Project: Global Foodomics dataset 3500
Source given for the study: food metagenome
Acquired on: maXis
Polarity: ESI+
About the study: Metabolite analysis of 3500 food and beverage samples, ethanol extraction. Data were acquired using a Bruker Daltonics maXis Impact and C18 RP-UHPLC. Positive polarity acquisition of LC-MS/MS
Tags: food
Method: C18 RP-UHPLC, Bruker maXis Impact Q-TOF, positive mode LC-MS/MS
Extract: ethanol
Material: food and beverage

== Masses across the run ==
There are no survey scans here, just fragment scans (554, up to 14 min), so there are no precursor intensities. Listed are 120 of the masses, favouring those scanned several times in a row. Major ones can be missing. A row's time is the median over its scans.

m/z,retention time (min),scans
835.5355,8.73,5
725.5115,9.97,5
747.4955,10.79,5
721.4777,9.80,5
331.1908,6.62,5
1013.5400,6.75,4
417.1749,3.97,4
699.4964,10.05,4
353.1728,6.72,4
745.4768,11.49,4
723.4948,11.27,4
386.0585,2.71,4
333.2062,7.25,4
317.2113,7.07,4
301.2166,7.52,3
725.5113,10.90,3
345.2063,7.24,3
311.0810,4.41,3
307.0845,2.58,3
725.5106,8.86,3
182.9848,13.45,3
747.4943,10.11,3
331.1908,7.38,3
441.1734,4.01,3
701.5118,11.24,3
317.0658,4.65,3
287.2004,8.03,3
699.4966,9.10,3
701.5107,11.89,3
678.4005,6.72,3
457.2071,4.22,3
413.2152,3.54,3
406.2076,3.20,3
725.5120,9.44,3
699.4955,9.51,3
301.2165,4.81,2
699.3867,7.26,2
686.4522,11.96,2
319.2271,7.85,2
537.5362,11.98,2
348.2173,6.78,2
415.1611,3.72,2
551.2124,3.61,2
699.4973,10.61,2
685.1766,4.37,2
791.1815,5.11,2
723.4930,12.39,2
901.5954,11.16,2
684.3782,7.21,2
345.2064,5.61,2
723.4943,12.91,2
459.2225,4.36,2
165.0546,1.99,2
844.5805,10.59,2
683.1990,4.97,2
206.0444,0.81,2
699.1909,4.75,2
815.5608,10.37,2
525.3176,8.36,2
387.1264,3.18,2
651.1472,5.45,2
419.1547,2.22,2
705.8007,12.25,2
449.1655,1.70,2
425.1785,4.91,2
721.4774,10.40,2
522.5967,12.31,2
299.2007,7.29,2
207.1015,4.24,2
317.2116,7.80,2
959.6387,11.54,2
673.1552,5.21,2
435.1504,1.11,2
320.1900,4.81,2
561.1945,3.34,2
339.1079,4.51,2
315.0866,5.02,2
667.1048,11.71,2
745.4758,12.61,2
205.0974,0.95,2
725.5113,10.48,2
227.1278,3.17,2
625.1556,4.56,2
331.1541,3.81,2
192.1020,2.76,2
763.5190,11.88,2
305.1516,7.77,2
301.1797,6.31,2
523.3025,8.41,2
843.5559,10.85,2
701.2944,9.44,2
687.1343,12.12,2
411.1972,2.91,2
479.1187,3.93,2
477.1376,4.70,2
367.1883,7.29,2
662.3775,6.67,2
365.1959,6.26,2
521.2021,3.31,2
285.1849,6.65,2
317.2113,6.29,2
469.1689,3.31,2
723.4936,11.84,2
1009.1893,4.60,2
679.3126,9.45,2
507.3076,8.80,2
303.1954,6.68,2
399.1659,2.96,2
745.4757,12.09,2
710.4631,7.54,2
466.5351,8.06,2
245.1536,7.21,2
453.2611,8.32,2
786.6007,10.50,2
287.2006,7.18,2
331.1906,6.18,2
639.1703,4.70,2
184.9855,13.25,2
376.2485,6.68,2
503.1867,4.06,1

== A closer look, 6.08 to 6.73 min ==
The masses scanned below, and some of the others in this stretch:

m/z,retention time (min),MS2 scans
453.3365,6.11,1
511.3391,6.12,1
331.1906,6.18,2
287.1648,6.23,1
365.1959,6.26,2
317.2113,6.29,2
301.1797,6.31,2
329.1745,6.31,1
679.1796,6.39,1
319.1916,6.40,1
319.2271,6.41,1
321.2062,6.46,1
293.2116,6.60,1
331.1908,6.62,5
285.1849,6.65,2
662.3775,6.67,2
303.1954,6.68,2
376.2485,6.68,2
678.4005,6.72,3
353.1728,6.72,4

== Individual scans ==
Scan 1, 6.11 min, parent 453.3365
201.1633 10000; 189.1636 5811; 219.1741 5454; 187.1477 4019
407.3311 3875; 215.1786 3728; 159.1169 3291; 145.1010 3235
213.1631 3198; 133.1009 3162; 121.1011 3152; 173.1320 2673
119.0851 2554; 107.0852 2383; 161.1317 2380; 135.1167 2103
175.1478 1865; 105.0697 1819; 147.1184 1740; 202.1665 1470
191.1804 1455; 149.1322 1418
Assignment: The ion is C30H45O3+. Estimated probability 1.00. Likely class: Prenol lipids.
Annotated peaks:
  407.3311: C29H43O+ (loss of CH2O2)
  219.1741: C15H23O+
  215.1786: C16H23+
  213.1631: C16H21+
  201.1633: C15H21+
  191.1804: C14H23+
  189.1636: C14H21+
  187.1477: C14H19+
  175.1478: C13H19+
  173.1320: C13H17+
  161.1317: C12H17+
  159.1169: C12H15+
  149.1322: C11H17+
  145.1010: C11H13+
  135.1167: C10H15+
  133.1009: C10H13+
  121.1011: C9H13+
  119.0851: C9H11+
  107.0852: C8H11+
  105.0697: C8H9+

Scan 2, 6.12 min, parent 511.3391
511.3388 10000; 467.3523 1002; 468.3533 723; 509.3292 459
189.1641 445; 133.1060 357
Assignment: Tentative composition C30H48NaO5+. A better scan would help confirm this.

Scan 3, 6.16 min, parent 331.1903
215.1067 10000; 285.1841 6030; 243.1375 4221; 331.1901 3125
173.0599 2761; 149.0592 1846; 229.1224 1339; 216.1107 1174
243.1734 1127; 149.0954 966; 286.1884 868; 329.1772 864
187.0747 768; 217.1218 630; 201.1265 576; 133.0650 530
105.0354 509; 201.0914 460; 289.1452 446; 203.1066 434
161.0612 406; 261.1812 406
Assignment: Ion C20H27O4+, likely [M+H]+ of C20H26O4; structure open. Estimated probability 0.93. Likely class: Prenol lipids.
Annotated peaks:
  331.1901: precursor
  285.1841: C19H25O2+ (loss of CH2O2)
  243.1375: C16H19O2+ (loss of C4H8O2)
  229.1224: C15H17O2+ (loss of C5H10O2)
  217.1218: C14H17O2+ (loss of C6H10O2)
  215.1067: C14H15O2+ (loss of C6H12O2)
  203.1066: C13H15O2+ (loss of C7H12O2)
  201.1265: C14H17O+ (loss of C6H10O3)
  201.0914: C13H13O2+ (loss of C7H14O2)
  187.0747: C12H11O2+ (loss of C8H16O2)
  173.0599: C11H9O2+ (loss of C9H18O2)
  149.0954: C10H13O+ (loss of C10H14O3)
  149.0592: C9H9O2+ (loss of C11H18O2)
  133.0650: C9H9O+ (loss of C11H18O3)
Possible structures for C20H26O4 [M+H]+ (probability):
  CC(C)c1cc2c(cc1O)C1(C(=O)O)CCCC(C)(C)C1CC2=O 0.11
  Carnosol, CC(C)c1cc2c(c(O)c1O)C13CCCC(C)(C)C1CC2OC3=O 0.07
  CC(C)c1cc2c(cc1O)C1(C(=O)O)CC(=O)CC(C)(C)C1CC2 0.06
  CC(C)c1c(O)cc2c(c1O)C1CC3C(C)(C)CCCC23C(=O)O1 0.04
  none of these 0.72

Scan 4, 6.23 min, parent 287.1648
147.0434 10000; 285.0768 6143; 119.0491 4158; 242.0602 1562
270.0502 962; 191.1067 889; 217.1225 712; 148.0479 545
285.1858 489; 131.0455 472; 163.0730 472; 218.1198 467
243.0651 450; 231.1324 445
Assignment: Tentative composition C18H23O3+. Estimated probability 0.81.
Annotated peaks:
  217.1225: C14H17O2+ (loss of C4H6O)
  191.1067: C12H15O2+ (loss of C6H8O)
  147.0434: C9H7O2+ (loss of C9H16O)
  119.0491: C8H7O+ (loss of C10H16O2)

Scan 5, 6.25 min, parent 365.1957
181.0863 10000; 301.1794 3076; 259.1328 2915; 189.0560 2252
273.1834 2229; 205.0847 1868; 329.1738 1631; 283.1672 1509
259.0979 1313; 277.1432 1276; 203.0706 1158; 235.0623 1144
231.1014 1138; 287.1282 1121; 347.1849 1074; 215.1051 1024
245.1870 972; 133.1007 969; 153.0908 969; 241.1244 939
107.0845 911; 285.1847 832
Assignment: Ion C20H29O6+, likely [M+H]+ of C20H28O6; structure open. Estimated probability 0.94.
Annotated peaks:
  347.1849: C20H27O5+ (loss of H2O)
  329.1738: C20H25O4+ (loss of 2 H2O)
  301.1794: C19H25O3+ (loss of CH2O2 + H2O)
  287.1282: C17H19O4+
  285.1847: C19H25O2+ (loss of CH4O4)
  277.1432: C16H21O4+ (loss of C4H8O2)
  259.1328: C16H19O3+ (loss of C4H10O3)
  231.1014: C14H15O3+ (loss of C6H14O3)
  203.0706: C12H11O3+ (loss of C8H18O3)
  181.0863: C10H13O3+ (loss of C10H16O3)
  153.0908: C9H13O2+
  133.1007: C10H13+

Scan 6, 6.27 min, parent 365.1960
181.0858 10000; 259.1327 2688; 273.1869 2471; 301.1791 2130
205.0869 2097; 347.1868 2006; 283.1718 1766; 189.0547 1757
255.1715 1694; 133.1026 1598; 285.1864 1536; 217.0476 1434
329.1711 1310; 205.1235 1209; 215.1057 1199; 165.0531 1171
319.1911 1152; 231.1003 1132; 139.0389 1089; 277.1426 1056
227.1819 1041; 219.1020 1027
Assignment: Ion C20H29O6+, likely [M+H]+ of C20H28O6; structure open. Estimated probability 0.94.
Annotated peaks:
  319.1911: C19H27O4+ (loss of CH2O2)
  301.1791: C19H25O3+ (loss of CH2O2 + H2O)
  277.1426: C16H21O4+ (loss of C4H8O2)
  259.1327: C16H19O3+ (loss of C4H10O3)
  219.1020: C13H15O3+ (loss of C7H14O3)
  205.0869: C12H13O3+ (loss of C8H16O3)
  189.0547: C11H9O3+ (loss of C9H20O3)
  181.0858: C10H13O3+ (loss of C10H16O3)
  139.0389: C7H7O3+

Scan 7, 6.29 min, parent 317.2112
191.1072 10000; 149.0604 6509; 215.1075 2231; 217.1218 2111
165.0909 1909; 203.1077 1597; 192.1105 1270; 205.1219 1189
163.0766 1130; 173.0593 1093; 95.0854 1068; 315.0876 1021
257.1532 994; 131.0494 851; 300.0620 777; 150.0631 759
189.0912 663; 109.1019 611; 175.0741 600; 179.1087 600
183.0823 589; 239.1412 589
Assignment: The ion is C20H29O3+. Estimated probability 1.00. Likely class: Prenol lipids.
Annotated peaks:
  257.1532: C17H21O2+ (loss of C3H8O)
  217.1218: C14H17O2+ (loss of C6H12O)
  215.1075: C14H15O2+ (loss of C6H14O)
  205.1219: C13H17O2+ (loss of C7H12O)
  191.1072: C12H15O2+ (loss of C8H14O)
  189.0912: C12H13O2+ (loss of C8H16O)
  173.0593: C11H9O2+ (loss of C9H20O)
  165.0909: C10H13O2+ (loss of C10H16O)
  149.0604: C9H9O2+ (loss of C11H20O)
  131.0494: C9H7O+ (loss of C11H22O2)
  109.1019: C8H13+
  95.0854: C7H11+

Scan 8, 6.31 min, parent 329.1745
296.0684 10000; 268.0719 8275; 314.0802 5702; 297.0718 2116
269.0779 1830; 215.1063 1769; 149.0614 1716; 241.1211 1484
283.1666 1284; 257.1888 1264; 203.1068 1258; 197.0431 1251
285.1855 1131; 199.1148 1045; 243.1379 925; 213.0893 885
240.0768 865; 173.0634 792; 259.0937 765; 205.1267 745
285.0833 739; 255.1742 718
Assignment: The ion is C20H25O4+. Some main peaks are unassigned, so the spectrum may be mixed.

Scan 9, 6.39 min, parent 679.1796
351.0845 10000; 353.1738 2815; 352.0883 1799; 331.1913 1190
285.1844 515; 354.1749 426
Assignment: The ion is C36H32NaO12+. Estimated probability 0.90.
Annotated peaks:
  353.1738: C22H25O4+
  351.0845: C18H16NaO6+

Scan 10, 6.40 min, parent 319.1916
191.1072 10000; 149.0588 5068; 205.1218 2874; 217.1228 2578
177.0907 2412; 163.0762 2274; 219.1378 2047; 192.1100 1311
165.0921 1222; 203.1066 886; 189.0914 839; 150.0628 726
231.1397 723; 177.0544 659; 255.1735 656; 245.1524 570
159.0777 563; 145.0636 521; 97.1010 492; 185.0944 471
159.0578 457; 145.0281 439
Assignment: Ion C19H27O4+, likely [M+H]+ of C19H26O4; structure open. Estimated probability 0.91.
Annotated peaks:
  255.1735: C18H23O+ (loss of CH2O2 + H2O)
  219.1378: C14H19O2+ (loss of C5H8O2)
  217.1228: C14H17O2+ (loss of C5H10O2)
  205.1218: C13H17O2+ (loss of C6H10O2)
  203.1066: C13H15O2+ (loss of C6H12O2)
  191.1072: C12H15O2+ (loss of C7H12O2)
  189.0914: C12H13O2+ (loss of C7H14O2)
  177.0907: C11H13O2+ (loss of C8H14O2)
  177.0544: C10H9O3+ (loss of C9H18O)
  163.0762: C10H11O2+ (loss of C9H16O2)
  149.0588: C9H9O2+ (loss of C10H18O2)
  145.0281: C9H5O2+ (loss of C10H22O2)
  97.1010: C7H13+

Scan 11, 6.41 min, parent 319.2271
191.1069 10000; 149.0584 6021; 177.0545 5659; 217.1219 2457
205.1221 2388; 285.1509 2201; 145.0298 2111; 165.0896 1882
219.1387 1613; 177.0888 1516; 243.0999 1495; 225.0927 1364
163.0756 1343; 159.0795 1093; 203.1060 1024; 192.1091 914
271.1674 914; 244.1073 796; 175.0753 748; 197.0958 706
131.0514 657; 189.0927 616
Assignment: Ion C20H31O3+, likely [M+H]+ of C20H30O3; structure open. Estimated probability 0.81. Likely class: Prenol lipids.
Annotated peaks:
  219.1387: C14H19O2+ (loss of C6H12O)
  217.1219: C14H17O2+ (loss of C6H14O)
  205.1221: C13H17O2+ (loss of C7H14O)
  203.1060: C13H15O2+ (loss of C7H16O)
  191.1069: C12H15O2+ (loss of C8H16O)
  177.0545: C10H9O3+ (loss of C10H22)
  175.0753: C11H11O2+ (loss of C9H20O)
  163.0756: C10H11O2+ (loss of C10H20O)
  159.0795: C11H11O+ (loss of C9H20O2)
Possible structures for C20H30O3 [M+H]+ (probability):
  CC(C)=CCCC(CO)C1CCC(C)c2c1cc(C)c(O)c2O 0.23
  CC(C)=CCCC(CO)C1CCC(C)c2c(O)cc(C)c(O)c21 0.04
  none of these 0.73

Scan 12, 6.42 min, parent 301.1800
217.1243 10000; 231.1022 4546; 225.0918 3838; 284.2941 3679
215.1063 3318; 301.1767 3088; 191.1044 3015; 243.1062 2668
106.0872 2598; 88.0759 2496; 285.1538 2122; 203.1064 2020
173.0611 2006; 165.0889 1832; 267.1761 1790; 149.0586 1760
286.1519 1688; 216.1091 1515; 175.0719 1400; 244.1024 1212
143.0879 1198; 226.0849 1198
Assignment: Tentative composition C19H25O3+. Some main peaks are unassigned, so the spectrum may be mixed.

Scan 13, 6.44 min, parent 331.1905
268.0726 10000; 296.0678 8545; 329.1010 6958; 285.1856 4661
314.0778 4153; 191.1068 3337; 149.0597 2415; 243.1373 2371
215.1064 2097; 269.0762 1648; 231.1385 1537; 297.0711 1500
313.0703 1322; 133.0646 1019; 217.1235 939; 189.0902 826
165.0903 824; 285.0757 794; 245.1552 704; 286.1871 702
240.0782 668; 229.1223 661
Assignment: The ion is C20H27O4+. Some main peaks are unassigned, so the spectrum may be mixed.

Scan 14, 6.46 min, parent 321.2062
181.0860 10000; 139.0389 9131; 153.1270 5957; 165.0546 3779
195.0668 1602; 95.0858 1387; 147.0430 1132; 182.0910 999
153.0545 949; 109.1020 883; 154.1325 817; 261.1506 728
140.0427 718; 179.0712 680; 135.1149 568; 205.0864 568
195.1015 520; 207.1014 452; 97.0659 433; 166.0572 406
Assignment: Ion C19H29O4+, likely [M+H]+ of C19H28O4; structure open. Estimated probability 0.95.
Annotated peaks:
  207.1014: C12H15O3+ (loss of C7H14O)
  205.0864: C12H13O3+ (loss of C7H16O)
  195.1015: C11H15O3+ (loss of C8H14O)
  181.0860: C10H13O3+ (loss of C9H16O)
  179.0712: C10H11O3+ (loss of C9H18O)
  165.0546: C9H9O3+ (loss of C10H20O)
  153.1270: C10H17O+ (loss of C9H12O3)
  153.0545: C8H9O3+ (loss of C11H20O)
  139.0389: C7H7O3+ (loss of C12H22O)
  109.1020: C8H13+
  95.0858: C7H11+

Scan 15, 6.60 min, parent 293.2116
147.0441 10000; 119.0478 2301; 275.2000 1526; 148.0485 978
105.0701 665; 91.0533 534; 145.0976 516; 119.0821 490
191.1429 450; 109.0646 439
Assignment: The ion is C18H29O3+. Estimated probability 0.99.
Annotated peaks:
  275.2000: C18H27O2+ (loss of H2O)
  191.1429: C13H19O+ (loss of C5H10O2)
  147.0441: C9H7O2+
  109.0646: C7H9O+ (loss of C11H20O2)
  105.0701: C8H9+ (loss of C10H20O3)
  91.0533: C7H7+

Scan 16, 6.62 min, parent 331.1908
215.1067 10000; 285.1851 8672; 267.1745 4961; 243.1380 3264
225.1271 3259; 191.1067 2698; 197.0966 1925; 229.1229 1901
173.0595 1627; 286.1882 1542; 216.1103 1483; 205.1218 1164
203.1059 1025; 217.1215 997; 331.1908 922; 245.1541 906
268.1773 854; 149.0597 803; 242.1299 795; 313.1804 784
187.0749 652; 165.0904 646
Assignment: [M+H]+, C20H26O4, CC(C)c1cc2c(c(O)c1O)C13CCCC(C)(C)C1CC2OC3=O, carnosol [level 2].
Annotated peaks:
  331.1908: precursor
  313.1804: C20H25O3+ (loss of H2O)
  285.1851: C19H25O2+ (loss of CH2O2)
  267.1745: C19H23O+ (loss of CH2O2 + H2O)
  245.1541: C16H21O2+ (loss of C4H6O2)
  243.1380: C16H19O2+ (loss of C4H8O2)
  229.1229: C15H17O2+ (loss of C5H10O2)
  225.1271: C16H17O+ (loss of C4H10O3)
  217.1215: C14H17O2+ (loss of C6H10O2)
  215.1067: C14H15O2+ (loss of C6H12O2)
  205.1218: C13H17O2+ (loss of C7H10O2)
  203.1059: C13H15O2+ (loss of C7H12O2)
  197.0966: C14H13O+ (loss of C6H14O3)
  191.1067: C12H15O2+ (loss of C8H12O2)
  187.0749: C12H11O2+ (loss of C8H16O2)
  173.0595: C11H9O2+ (loss of C9H18O2)
  165.0904: C10H13O2+ (loss of C10H14O2)
  149.0597: C9H9O2+ (loss of C11H18O2)

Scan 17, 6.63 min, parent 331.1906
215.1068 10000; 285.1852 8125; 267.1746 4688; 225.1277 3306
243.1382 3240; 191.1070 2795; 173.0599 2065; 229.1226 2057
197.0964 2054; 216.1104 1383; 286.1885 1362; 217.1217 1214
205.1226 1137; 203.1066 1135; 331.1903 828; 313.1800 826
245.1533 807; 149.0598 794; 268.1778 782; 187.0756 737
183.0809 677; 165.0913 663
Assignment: carnosol, C20H26O4, [M+H]+, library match (level 2). SMILES CC(C)c1cc2c(c(O)c1O)C13CCCC(C)(C)C1CC2OC3=O. Belongs to Lipids and lipid-like molecules / Prenol lipids.
Annotated peaks:
  331.1903: precursor
  313.1800: C20H25O3+ (loss of H2O)
  285.1852: C19H25O2+ (loss of CH2O2)
  267.1746: C19H23O+ (loss of CH2O2 + H2O)
  245.1533: C16H21O2+ (loss of C4H6O2)
  243.1382: C16H19O2+ (loss of C4H8O2)
  229.1226: C15H17O2+ (loss of C5H10O2)
  225.1277: C16H17O+ (loss of C4H10O3)
  217.1217: C14H17O2+ (loss of C6H10O2)
  215.1068: C14H15O2+ (loss of C6H12O2)
  205.1226: C13H17O2+ (loss of C7H10O2)
  203.1066: C13H15O2+ (loss of C7H12O2)
  197.0964: C14H13O+ (loss of C6H14O3)
  191.1070: C12H15O2+ (loss of C8H12O2)
  187.0756: C12H11O2+ (loss of C8H16O2)
  183.0809: C13H11O+ (loss of C7H16O3)
  173.0599: C11H9O2+ (loss of C9H18O2)
  165.0913: C10H13O2+ (loss of C10H14O2)
  149.0598: C9H9O2+ (loss of C11H18O2)

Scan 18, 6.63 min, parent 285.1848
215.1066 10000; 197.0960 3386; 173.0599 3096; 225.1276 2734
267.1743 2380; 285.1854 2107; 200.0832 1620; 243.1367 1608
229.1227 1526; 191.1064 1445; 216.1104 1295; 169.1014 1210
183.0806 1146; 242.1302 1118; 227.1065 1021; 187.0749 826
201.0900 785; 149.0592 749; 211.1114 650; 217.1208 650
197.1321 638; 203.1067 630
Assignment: The ion is C19H25O2+. Estimated probability 1.00.
Annotated peaks:
  285.1854: precursor
  267.1743: C19H23O+ (loss of H2O)
  242.1302: C16H18O2+•
  229.1227: C15H17O2+ (loss of C4H8)
  227.1065: C15H15O2+ (loss of C4H10)
  225.1276: C16H17O+ (loss of C3H8O)
  215.1066: C14H15O2+ (loss of C5H10)
  211.1114: C15H15O+ (loss of C4H10O)
  203.1067: C13H15O2+ (loss of C6H10)
  200.0832: C13H12O2+•
  197.1321: C15H17+ (loss of C4H8O2)
  197.0960: C14H13O+ (loss of C5H12O)
  191.1064: C12H15O2+ (loss of C7H10)
  187.0749: C12H11O2+ (loss of C7H14)
  183.0806: C13H11O+ (loss of C6H14O)
  173.0599: C11H9O2+ (loss of C8H16)
  169.1014: C13H13+ (loss of C6H12O2)
  149.0592: C9H9O2+ (loss of C10H16)

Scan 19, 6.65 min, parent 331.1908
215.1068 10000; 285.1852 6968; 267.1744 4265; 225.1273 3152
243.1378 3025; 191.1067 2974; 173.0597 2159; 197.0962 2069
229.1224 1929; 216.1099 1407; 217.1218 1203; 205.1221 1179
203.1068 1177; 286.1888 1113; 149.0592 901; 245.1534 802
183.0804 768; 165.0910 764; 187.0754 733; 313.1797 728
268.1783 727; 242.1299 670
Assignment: Neutral formula C20H26O4 ([M+H]+); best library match carnosol, SMILES CC(C)c1cc2c(c(O)c1O)C13CCCC(C)(C)C1CC2OC3=O. Class: Prenol lipids.
Annotated peaks:
  313.1797: C20H25O3+ (loss of H2O)
  285.1852: C19H25O2+ (loss of CH2O2)
  267.1744: C19H23O+ (loss of CH2O2 + H2O)
  245.1534: C16H21O2+ (loss of C4H6O2)
  243.1378: C16H19O2+ (loss of C4H8O2)
  229.1224: C15H17O2+ (loss of C5H10O2)
  225.1273: C16H17O+ (loss of C4H10O3)
  217.1218: C14H17O2+ (loss of C6H10O2)
  215.1068: C14H15O2+ (loss of C6H12O2)
  205.1221: C13H17O2+ (loss of C7H10O2)
  203.1068: C13H15O2+ (loss of C7H12O2)
  197.0962: C14H13O+ (loss of C6H14O3)
  191.1067: C12H15O2+ (loss of C8H12O2)
  187.0754: C12H11O2+ (loss of C8H16O2)
  183.0804: C13H11O+ (loss of C7H16O3)
  173.0597: C11H9O2+ (loss of C9H18O2)
  165.0910: C10H13O2+ (loss of C10H14O2)
  149.0592: C9H9O2+ (loss of C11H18O2)

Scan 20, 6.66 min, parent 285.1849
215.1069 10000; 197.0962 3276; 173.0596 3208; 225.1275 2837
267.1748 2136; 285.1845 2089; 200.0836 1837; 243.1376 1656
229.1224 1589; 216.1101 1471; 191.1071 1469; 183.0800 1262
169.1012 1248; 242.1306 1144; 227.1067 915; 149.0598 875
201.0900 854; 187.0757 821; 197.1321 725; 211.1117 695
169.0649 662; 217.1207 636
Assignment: The ion is C19H25O2+. Estimated probability 1.00.
Annotated peaks:
  285.1845: precursor
  267.1748: C19H23O+ (loss of H2O)
  243.1376: C16H19O2+ (loss of C3H6)
  242.1306: C16H18O2+•
  229.1224: C15H17O2+ (loss of C4H8)
  227.1067: C15H15O2+ (loss of C4H10)
  225.1275: C16H17O+ (loss of C3H8O)
  215.1069: C14H15O2+ (loss of C5H10)
  211.1117: C15H15O+ (loss of C4H10O)
  200.0836: C13H12O2+•
  197.1321: C15H17+ (loss of C4H8O2)
  197.0962: C14H13O+ (loss of C5H12O)
  191.1071: C12H15O2+ (loss of C7H10)
  187.0757: C12H11O2+ (loss of C7H14)
  183.0800: C13H11O+ (loss of C6H14O)
  173.0596: C11H9O2+ (loss of C8H16)
  169.1012: C13H13+ (loss of C6H12O2)
  169.0649: C12H9O+ (loss of C7H16O)
  149.0598: C9H9O2+ (loss of C10H16)

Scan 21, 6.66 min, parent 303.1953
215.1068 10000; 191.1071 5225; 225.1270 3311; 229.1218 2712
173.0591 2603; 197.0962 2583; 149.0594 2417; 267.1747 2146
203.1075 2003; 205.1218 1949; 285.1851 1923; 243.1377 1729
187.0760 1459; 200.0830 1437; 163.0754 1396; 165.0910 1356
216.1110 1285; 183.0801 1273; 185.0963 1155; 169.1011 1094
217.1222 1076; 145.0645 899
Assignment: The ion is C19H27O3+. Estimated probability 1.00. Likely class: Prenol lipids.
Annotated peaks:
  285.1851: C19H25O2+ (loss of H2O)
  267.1747: C19H23O+ (loss of 2 H2O)
  243.1377: C16H19O2+ (loss of C3H8O)
  229.1218: C15H17O2+ (loss of C4H10O)
  225.1270: C16H17O+
  217.1222: C14H17O2+ (loss of C5H10O)
  215.1068: C14H15O2+ (loss of C5H12O)
  205.1218: C13H17O2+ (loss of C6H10O)
  203.1075: C13H15O2+ (loss of C6H12O)
  200.0830: C13H12O2+•
  191.1071: C12H15O2+ (loss of C7H12O)
  187.0760: C12H11O2+ (loss of C7H16O)
  185.0963: C13H13O+ (loss of C6H14O2)
  173.0591: C11H9O2+ (loss of C8H18O)
  169.1011: C13H13+ (loss of C6H14O3)
  165.0910: C10H13O2+ (loss of C9H14O)
  163.0754: C10H11O2+ (loss of C9H16O)
  149.0594: C9H9O2+ (loss of C10H18O)
  145.0645: C10H9O+ (loss of C9H18O2)

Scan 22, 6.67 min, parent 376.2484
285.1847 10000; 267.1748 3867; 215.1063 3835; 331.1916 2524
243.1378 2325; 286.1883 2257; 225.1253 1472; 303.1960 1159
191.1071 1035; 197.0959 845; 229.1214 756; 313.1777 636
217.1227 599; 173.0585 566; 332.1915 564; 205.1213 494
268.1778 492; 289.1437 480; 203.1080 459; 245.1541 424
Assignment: The ion is C22H34NO4+. Estimated probability 0.98. Likely class: Prenol lipids.
Annotated peaks:
  331.1916: C20H27O4+ (loss of C2H7N)
  303.1960: C19H27O3+ (loss of C3H7NO)
  289.1437: C17H21O4+ (loss of C5H13N)
  285.1847: C19H25O2+ (loss of C3H9NO2)
  267.1748: C19H23O+
  245.1541: C16H21O2+ (loss of C6H13NO2)
  243.1378: C16H19O2+ (loss of C6H15NO2)
  229.1214: C15H17O2+ (loss of C7H17NO2)
  217.1227: C14H17O2+ (loss of C8H17NO2)
  215.1063: C14H15O2+ (loss of C8H19NO2)
  197.0959: C14H13O+
  191.1071: C12H15O2+ (loss of C10H19NO2)

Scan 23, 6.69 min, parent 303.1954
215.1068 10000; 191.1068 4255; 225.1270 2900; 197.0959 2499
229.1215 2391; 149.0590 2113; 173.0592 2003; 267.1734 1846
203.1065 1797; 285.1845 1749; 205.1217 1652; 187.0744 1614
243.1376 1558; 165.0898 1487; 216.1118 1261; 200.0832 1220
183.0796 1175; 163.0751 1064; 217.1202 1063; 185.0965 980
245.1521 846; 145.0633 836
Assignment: The ion is C19H27O3+. Estimated probability 1.00.
Annotated peaks:
  285.1845: C19H25O2+ (loss of H2O)
  267.1734: C19H23O+ (loss of 2 H2O)
  243.1376: C16H19O2+ (loss of C3H8O)
  229.1215: C15H17O2+ (loss of C4H10O)
  225.1270: C16H17O+
  215.1068: C14H15O2+ (loss of C5H12O)
  205.1217: C13H17O2+ (loss of C6H10O)
  203.1065: C13H15O2+ (loss of C6H12O)
  200.0832: C13H12O2+•
  191.1068: C12H15O2+ (loss of C7H12O)
  187.0744: C12H11O2+ (loss of C7H16O)
  185.0965: C13H13O+ (loss of C6H14O2)
  173.0592: C11H9O2+ (loss of C8H18O)
  163.0751: C10H11O2+ (loss of C9H16O)
  149.0590: C9H9O2+ (loss of C10H18O)

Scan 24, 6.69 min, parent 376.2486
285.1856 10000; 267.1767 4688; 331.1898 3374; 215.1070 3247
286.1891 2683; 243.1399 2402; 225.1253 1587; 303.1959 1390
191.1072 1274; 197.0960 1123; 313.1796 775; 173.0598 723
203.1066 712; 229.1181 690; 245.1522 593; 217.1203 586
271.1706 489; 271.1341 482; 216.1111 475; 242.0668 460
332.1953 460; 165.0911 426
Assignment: The ion is C22H34NO4+. Estimated probability 0.98.
Annotated peaks:
  331.1898: C20H27O4+ (loss of C2H7N)
  313.1796: C20H25O3+
  303.1959: C19H27O3+ (loss of C3H7NO)
  285.1856: C19H25O2+ (loss of C3H9NO2)
  215.1070: C14H15O2+ (loss of C8H19NO2)
  203.1066: C13H15O2+ (loss of C9H19NO2)
  197.0960: C14H13O+
  191.1072: C12H15O2+ (loss of C10H19NO2)
  173.0598: C11H9O2+
  165.0911: C10H13O2+

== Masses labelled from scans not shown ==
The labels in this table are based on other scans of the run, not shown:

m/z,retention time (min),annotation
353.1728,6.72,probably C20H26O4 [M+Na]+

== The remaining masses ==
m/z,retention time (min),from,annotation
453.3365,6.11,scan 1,C30H45O3+
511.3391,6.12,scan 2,tentatively C30H48NaO5+
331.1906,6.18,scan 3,probably C20H26O4 [M+H]+
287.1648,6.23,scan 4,tentatively C18H23O3+
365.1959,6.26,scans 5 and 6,probably C20H28O6 [M+H]+
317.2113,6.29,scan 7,C20H29O3+
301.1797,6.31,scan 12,tentatively C19H25O3+ (the spectrum may be mixed)
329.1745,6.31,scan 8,probably C20H25O4+ (the spectrum may be mixed)
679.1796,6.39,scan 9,C36H32NaO12+
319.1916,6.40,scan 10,probably C19H26O4 [M+H]+
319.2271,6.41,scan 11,probably C20H30O3 [M+H]+
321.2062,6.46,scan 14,probably C19H28O4 [M+H]+
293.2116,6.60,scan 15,C18H29O3+
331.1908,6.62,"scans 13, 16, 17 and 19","putatively carnosol, C20H26O4 [M+H]+"
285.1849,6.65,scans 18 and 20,C19H25O2+
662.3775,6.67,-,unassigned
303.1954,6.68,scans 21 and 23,C19H27O3+
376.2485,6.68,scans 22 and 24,C22H34NO4+
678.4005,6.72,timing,probably [2M+NH4]+ of the molecule that gives 353.1728 (C20H26O4)

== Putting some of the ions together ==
- At 6.72 min, 2 masses probably come from one molecule, C20H26O4: 353.1728 [M+Na]+ and 678.4005 [2M+NH4]+.